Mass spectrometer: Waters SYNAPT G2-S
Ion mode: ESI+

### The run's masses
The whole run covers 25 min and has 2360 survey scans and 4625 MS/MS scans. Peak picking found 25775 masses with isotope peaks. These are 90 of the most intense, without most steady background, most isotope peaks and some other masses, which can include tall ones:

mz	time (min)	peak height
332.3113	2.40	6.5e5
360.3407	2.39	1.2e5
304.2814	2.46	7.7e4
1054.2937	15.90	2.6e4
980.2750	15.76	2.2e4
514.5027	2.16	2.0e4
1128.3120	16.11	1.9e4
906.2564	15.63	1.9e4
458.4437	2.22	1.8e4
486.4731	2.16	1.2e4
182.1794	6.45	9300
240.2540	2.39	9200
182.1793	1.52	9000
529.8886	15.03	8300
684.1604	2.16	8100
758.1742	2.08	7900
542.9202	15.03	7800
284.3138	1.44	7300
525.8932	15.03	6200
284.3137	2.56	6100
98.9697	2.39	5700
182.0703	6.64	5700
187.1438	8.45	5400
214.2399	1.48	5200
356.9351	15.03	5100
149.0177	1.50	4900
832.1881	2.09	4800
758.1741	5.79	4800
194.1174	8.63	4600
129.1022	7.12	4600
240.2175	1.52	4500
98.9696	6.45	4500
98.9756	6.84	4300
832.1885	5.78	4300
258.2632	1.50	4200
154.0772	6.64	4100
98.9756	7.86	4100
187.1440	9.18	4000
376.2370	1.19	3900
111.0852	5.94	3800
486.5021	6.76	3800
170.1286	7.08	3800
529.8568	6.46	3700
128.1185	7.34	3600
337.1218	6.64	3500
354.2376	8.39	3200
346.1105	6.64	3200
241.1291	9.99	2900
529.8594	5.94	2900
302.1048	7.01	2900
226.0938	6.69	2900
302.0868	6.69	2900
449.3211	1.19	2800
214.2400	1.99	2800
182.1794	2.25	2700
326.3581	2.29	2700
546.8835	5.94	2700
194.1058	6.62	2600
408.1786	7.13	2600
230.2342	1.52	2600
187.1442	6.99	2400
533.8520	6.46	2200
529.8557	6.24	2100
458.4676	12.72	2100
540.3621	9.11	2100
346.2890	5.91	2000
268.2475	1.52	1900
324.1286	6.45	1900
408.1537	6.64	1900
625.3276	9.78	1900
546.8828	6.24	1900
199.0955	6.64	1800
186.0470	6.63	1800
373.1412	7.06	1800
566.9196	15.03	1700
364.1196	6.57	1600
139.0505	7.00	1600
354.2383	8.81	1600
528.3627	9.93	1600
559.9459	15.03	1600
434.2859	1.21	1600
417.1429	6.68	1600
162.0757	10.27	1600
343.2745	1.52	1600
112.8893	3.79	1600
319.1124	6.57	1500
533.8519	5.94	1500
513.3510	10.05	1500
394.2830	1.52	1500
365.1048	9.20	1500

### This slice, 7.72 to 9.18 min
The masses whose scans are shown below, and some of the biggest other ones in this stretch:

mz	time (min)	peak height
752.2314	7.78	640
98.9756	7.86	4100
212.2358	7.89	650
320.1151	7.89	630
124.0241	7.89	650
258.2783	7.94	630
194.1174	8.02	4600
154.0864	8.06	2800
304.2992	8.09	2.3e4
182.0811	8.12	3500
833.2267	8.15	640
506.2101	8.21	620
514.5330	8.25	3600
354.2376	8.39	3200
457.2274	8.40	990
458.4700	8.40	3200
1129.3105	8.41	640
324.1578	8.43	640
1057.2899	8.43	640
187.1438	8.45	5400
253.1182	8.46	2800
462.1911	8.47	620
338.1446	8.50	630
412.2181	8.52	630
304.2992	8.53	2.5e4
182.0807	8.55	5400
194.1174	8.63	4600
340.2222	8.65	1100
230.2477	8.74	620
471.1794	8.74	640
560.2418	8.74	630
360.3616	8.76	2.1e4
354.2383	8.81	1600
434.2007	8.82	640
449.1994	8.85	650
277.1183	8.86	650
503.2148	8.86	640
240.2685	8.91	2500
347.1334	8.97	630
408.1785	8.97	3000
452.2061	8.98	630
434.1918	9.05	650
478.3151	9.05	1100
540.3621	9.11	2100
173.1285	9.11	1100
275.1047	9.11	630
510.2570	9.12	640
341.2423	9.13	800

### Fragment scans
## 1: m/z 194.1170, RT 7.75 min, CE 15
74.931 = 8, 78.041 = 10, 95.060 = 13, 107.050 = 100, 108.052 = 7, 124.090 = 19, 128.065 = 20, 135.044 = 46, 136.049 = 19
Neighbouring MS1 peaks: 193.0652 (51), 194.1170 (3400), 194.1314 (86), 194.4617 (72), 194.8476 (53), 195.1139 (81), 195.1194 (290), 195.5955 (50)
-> Best ion formula, uncertain: C11H16NO2+. This scan alone may not settle the call.
Annotated peaks: m/z 107.050 C7H7O+; m/z 135.044 C8H7O2+

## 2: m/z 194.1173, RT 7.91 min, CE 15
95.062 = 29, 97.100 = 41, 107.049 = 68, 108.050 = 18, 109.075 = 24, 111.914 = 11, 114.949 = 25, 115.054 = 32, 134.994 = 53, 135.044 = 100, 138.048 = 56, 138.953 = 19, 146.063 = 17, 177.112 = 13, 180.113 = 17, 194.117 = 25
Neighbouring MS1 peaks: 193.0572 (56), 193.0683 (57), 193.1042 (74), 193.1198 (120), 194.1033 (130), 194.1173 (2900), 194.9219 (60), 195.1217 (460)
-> Best ion formula, uncertain: C11H16NO2+.

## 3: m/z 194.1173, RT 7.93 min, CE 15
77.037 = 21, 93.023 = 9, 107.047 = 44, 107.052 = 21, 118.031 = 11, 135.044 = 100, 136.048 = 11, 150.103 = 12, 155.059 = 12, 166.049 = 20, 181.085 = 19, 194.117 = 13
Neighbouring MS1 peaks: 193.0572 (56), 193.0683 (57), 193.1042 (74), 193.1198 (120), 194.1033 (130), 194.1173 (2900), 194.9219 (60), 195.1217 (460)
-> Best ion formula, uncertain: C11H16NO2+. This scan alone may not settle the call.

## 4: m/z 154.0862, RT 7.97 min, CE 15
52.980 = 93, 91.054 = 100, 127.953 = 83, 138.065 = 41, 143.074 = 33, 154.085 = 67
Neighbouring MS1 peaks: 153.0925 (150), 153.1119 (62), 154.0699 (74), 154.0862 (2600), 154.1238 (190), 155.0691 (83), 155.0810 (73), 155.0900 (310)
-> Best ion formula, uncertain: C8H12NO2+.

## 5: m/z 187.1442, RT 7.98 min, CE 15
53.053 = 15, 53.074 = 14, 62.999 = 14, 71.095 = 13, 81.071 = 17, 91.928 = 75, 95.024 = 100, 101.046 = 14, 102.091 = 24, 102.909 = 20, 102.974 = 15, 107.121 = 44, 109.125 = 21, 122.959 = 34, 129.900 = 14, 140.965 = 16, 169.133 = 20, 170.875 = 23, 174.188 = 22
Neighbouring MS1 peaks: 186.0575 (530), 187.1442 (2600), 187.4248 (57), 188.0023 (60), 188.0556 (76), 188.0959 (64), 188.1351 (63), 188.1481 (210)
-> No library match. Formula: undetermined. Neutral losses: H2O to 169.133. Small ions: 81.071 C6H9+.

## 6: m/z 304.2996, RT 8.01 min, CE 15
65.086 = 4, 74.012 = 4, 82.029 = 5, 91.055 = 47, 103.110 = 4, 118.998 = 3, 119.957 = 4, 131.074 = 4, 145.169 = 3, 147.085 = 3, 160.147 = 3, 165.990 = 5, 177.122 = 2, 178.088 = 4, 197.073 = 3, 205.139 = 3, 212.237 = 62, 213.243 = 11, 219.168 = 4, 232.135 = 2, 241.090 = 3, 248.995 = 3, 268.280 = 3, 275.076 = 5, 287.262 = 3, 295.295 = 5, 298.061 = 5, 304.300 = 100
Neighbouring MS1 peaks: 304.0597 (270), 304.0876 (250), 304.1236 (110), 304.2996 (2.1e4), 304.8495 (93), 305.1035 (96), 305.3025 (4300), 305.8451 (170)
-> [M]+ of C21H38N; a weak lead is Benzododecinium, CCCCCCCCCCCC[N+](C)(C)Cc1ccccc1 or something close to it.
Annotated peaks: m/z 91.055 C7H7+; m/z 212.237 C14H30N+; m/z 304.300 precursor

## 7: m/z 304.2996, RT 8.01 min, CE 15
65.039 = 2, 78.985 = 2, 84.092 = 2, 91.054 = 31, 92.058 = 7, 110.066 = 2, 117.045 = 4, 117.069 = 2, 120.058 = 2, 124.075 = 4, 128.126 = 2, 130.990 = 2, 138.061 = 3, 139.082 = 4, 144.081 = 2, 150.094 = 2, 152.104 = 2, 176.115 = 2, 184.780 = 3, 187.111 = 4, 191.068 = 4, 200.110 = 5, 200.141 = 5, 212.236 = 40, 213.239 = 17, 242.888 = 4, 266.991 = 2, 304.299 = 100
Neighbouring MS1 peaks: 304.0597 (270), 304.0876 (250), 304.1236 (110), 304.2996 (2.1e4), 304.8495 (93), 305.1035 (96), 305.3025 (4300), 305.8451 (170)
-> [M]+ of C21H38N; a weak lead is Benzododecinium, CCCCCCCCCCCC[N+](C)(C)Cc1ccccc1 or something close to it. This scan alone may not settle the call.
Annotated peaks: m/z 65.039 C5H5+; m/z 91.054 C7H7+; m/z 117.069 C9H9+; m/z 212.236 C14H30N+; m/z 304.299 precursor

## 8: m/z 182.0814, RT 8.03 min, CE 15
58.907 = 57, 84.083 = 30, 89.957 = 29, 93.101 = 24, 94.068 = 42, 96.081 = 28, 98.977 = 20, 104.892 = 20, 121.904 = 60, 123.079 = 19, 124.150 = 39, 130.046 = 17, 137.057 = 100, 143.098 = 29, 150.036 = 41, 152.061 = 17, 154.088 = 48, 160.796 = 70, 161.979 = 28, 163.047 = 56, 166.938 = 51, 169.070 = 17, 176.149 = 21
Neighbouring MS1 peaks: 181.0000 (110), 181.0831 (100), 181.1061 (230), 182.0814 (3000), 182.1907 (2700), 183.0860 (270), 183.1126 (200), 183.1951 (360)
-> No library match. Formula: undetermined. Neutral losses: CO to 154.088. Small ions: 96.081 C6H10N+. The spectrum may be mixed.

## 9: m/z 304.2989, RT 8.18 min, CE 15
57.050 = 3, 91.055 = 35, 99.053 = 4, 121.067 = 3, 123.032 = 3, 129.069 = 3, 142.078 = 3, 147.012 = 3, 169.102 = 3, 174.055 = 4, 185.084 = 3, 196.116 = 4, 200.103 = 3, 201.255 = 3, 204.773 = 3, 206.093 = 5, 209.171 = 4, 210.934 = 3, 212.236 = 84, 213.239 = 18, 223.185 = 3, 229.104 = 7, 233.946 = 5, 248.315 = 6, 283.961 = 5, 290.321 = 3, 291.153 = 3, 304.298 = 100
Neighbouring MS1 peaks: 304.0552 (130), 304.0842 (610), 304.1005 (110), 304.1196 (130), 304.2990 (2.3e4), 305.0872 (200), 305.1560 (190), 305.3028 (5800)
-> [M]+ of C21H38N; a weak lead is Benzododecinium, CCCCCCCCCCCC[N+](C)(C)Cc1ccccc1 or something close to it. Class: Benzene and substituted derivatives.
Annotated peaks: m/z 91.055 C7H7+; m/z 212.236 C14H30N+; m/z 304.298 precursor

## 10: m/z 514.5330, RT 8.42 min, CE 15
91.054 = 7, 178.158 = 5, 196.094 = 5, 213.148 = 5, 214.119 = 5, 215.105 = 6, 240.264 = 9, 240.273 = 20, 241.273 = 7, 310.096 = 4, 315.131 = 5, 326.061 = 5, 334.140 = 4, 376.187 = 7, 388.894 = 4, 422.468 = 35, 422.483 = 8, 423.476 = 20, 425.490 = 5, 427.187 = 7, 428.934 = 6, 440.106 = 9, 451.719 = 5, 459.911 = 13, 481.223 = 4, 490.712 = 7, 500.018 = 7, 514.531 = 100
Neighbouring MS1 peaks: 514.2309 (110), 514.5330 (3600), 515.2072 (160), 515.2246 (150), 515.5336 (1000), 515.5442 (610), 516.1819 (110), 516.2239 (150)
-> Best ion formula, uncertain: C36H68N+.

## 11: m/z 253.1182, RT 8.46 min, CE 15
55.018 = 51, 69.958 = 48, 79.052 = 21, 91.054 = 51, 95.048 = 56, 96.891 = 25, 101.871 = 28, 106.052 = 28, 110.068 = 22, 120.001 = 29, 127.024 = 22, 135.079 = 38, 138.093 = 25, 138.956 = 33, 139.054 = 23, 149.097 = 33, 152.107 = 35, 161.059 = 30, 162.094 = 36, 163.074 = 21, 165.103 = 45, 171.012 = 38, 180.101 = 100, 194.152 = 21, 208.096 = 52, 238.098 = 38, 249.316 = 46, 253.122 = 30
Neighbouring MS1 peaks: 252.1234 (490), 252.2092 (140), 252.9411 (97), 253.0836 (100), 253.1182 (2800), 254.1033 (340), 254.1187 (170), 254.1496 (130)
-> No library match. Formula candidates: C12H17N2O4+, score 0.25. Neutral losses: CH3NO to 208.096. Small ions: 138.093 C8H12NO+, 55.018 C3H3O+.

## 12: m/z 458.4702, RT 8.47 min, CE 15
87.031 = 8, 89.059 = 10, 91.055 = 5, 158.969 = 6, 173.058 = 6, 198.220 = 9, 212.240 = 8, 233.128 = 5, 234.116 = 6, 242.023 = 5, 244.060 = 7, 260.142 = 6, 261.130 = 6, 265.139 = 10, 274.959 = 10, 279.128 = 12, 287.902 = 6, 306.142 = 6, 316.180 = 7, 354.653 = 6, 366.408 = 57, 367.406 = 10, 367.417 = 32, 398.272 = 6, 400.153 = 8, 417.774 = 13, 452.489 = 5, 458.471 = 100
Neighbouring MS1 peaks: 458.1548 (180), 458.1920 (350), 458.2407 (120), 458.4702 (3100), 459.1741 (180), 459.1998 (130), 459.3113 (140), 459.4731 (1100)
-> C32H60N+; most likely C32H60N as [M]+. No structure assigned.

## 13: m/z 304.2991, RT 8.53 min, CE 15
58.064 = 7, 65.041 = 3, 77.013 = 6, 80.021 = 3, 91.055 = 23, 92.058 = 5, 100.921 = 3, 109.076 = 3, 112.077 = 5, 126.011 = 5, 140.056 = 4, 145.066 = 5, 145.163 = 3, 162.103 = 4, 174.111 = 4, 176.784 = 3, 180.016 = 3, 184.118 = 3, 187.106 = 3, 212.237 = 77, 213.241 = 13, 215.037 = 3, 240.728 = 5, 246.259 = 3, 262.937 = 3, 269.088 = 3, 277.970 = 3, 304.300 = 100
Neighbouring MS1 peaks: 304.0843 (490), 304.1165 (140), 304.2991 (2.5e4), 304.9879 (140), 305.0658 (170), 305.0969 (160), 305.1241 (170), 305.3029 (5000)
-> [M]+ of C21H38N; a weak lead is Benzododecinium, CCCCCCCCCCCC[N+](C)(C)Cc1ccccc1 or something close to it.
Annotated peaks: m/z 58.064 C3H8N+; m/z 91.055 C7H7+; m/z 212.237 C14H30N+; m/z 304.300 precursor

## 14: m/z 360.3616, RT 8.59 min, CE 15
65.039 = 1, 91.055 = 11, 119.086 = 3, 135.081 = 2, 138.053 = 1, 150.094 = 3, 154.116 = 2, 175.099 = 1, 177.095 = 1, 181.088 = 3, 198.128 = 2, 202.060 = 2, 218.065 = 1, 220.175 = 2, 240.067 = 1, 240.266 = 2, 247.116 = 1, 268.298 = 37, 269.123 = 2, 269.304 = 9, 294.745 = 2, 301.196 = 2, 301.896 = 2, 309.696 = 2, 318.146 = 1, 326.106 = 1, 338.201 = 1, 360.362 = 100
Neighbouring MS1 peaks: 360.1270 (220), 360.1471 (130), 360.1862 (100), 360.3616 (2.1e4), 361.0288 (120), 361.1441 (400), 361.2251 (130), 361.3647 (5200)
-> [M]+ of C25H46N; a weak lead is Cetalkonium, CCCCCCCCCCCCCCCC[N+](C)(C)Cc1ccccc1 or something close to it. Class: Benzene and substituted derivatives.
Annotated peaks: m/z 91.055 C7H7+; m/z 119.086 C9H11+; m/z 240.266 C16H34N+; m/z 268.298 C18H38N+; m/z 360.362 precursor

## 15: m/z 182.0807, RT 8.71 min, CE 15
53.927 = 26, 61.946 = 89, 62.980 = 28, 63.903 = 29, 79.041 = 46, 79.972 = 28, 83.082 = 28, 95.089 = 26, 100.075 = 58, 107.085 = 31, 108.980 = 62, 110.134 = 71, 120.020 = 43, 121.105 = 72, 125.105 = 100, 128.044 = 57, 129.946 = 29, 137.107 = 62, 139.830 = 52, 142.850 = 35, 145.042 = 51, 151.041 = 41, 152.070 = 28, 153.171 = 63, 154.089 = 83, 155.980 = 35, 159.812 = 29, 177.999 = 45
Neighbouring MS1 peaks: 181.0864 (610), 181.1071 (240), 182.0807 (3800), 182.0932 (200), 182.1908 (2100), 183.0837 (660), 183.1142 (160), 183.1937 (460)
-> Best ion formula, uncertain: C9H12NO3+. Some main peaks are unassigned, so the spectrum may be mixed.

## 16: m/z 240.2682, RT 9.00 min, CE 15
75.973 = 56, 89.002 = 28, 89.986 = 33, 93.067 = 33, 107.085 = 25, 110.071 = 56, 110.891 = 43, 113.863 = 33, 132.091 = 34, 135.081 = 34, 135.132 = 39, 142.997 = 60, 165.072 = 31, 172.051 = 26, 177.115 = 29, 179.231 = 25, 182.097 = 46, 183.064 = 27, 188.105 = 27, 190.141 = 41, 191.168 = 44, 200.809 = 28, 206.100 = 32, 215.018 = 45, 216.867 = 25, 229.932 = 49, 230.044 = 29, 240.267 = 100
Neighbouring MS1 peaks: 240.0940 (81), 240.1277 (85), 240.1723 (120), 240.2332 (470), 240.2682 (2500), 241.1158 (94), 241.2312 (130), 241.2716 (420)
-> The ion is C16H34N+. Possibly formed in the source. Some main peaks are unassigned, so the spectrum may be mixed.

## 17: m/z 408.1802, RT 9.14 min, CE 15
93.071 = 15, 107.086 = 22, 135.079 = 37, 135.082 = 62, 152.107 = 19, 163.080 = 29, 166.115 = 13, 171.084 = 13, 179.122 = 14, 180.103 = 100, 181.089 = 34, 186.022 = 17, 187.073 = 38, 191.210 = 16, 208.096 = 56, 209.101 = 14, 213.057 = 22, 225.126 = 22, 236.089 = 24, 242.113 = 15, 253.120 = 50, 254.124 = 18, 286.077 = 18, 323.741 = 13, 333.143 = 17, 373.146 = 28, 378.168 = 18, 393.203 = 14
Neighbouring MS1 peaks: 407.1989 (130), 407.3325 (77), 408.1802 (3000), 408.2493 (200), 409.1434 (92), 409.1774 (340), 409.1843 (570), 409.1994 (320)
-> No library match. Formula: undetermined. Neutral losses: CH2O to 378.168, H2O + NH3 to 373.146. Small ions: 107.086 C8H11+, 93.071 C7H9+.

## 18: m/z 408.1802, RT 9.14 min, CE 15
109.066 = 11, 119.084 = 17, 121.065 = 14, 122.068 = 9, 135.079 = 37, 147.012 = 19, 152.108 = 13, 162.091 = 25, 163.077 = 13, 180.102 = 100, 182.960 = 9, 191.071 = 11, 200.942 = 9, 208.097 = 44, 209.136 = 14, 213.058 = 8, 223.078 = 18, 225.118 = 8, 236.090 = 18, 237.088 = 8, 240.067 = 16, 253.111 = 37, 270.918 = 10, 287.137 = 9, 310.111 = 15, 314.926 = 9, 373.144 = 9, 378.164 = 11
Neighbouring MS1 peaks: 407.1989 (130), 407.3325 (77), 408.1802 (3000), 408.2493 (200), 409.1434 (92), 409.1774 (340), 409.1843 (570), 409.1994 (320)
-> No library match. Formula candidates: C16H30N3O7S+, score 0.09.

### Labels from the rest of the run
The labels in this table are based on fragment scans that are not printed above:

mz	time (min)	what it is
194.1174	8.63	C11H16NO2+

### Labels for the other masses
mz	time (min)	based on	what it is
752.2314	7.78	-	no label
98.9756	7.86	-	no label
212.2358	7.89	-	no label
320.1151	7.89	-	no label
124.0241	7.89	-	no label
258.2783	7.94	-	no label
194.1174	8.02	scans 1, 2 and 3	tentatively C11H16NO2+
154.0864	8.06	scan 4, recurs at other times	tentatively C8H12NO2+ (perhaps background, or a peak's tail)
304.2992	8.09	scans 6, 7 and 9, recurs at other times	tentatively Benzododecinium or an isomer, C21H38N [M]+, usually a lab contaminant (perhaps background, or a peak's tail)
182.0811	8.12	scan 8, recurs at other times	no label (perhaps background, or a peak's tail)
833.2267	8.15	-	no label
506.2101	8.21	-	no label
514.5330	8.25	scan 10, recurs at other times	tentatively C36H68N+ (perhaps background, or a peak's tail)
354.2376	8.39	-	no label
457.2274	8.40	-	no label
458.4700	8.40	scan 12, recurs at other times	probably C32H60N [M]+ (perhaps background, or a peak's tail)
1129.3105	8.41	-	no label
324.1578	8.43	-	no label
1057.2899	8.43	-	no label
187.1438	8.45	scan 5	no label
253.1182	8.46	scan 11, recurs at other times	no label (perhaps background, or a peak's tail)
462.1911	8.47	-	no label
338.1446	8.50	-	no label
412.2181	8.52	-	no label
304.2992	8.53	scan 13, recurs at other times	tentatively Benzododecinium or an isomer, C21H38N [M]+, usually a lab contaminant (perhaps background, or a peak's tail)
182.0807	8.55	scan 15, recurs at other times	tentatively C9H12NO3+ (the spectrum may be mixed) (perhaps background, or a peak's tail)
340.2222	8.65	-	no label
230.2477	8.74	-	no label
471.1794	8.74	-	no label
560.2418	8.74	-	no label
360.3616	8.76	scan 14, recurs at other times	tentatively Cetalkonium or an isomer, C25H46N [M]+, usually a lab contaminant (perhaps background, or a peak's tail)
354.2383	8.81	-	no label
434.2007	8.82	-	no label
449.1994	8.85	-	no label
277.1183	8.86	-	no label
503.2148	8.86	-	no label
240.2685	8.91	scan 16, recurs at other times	probably C16H34N+ (the spectrum may be mixed) (perhaps background, or a peak's tail)
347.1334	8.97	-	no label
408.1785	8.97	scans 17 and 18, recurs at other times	no label (perhaps background, or a peak's tail)
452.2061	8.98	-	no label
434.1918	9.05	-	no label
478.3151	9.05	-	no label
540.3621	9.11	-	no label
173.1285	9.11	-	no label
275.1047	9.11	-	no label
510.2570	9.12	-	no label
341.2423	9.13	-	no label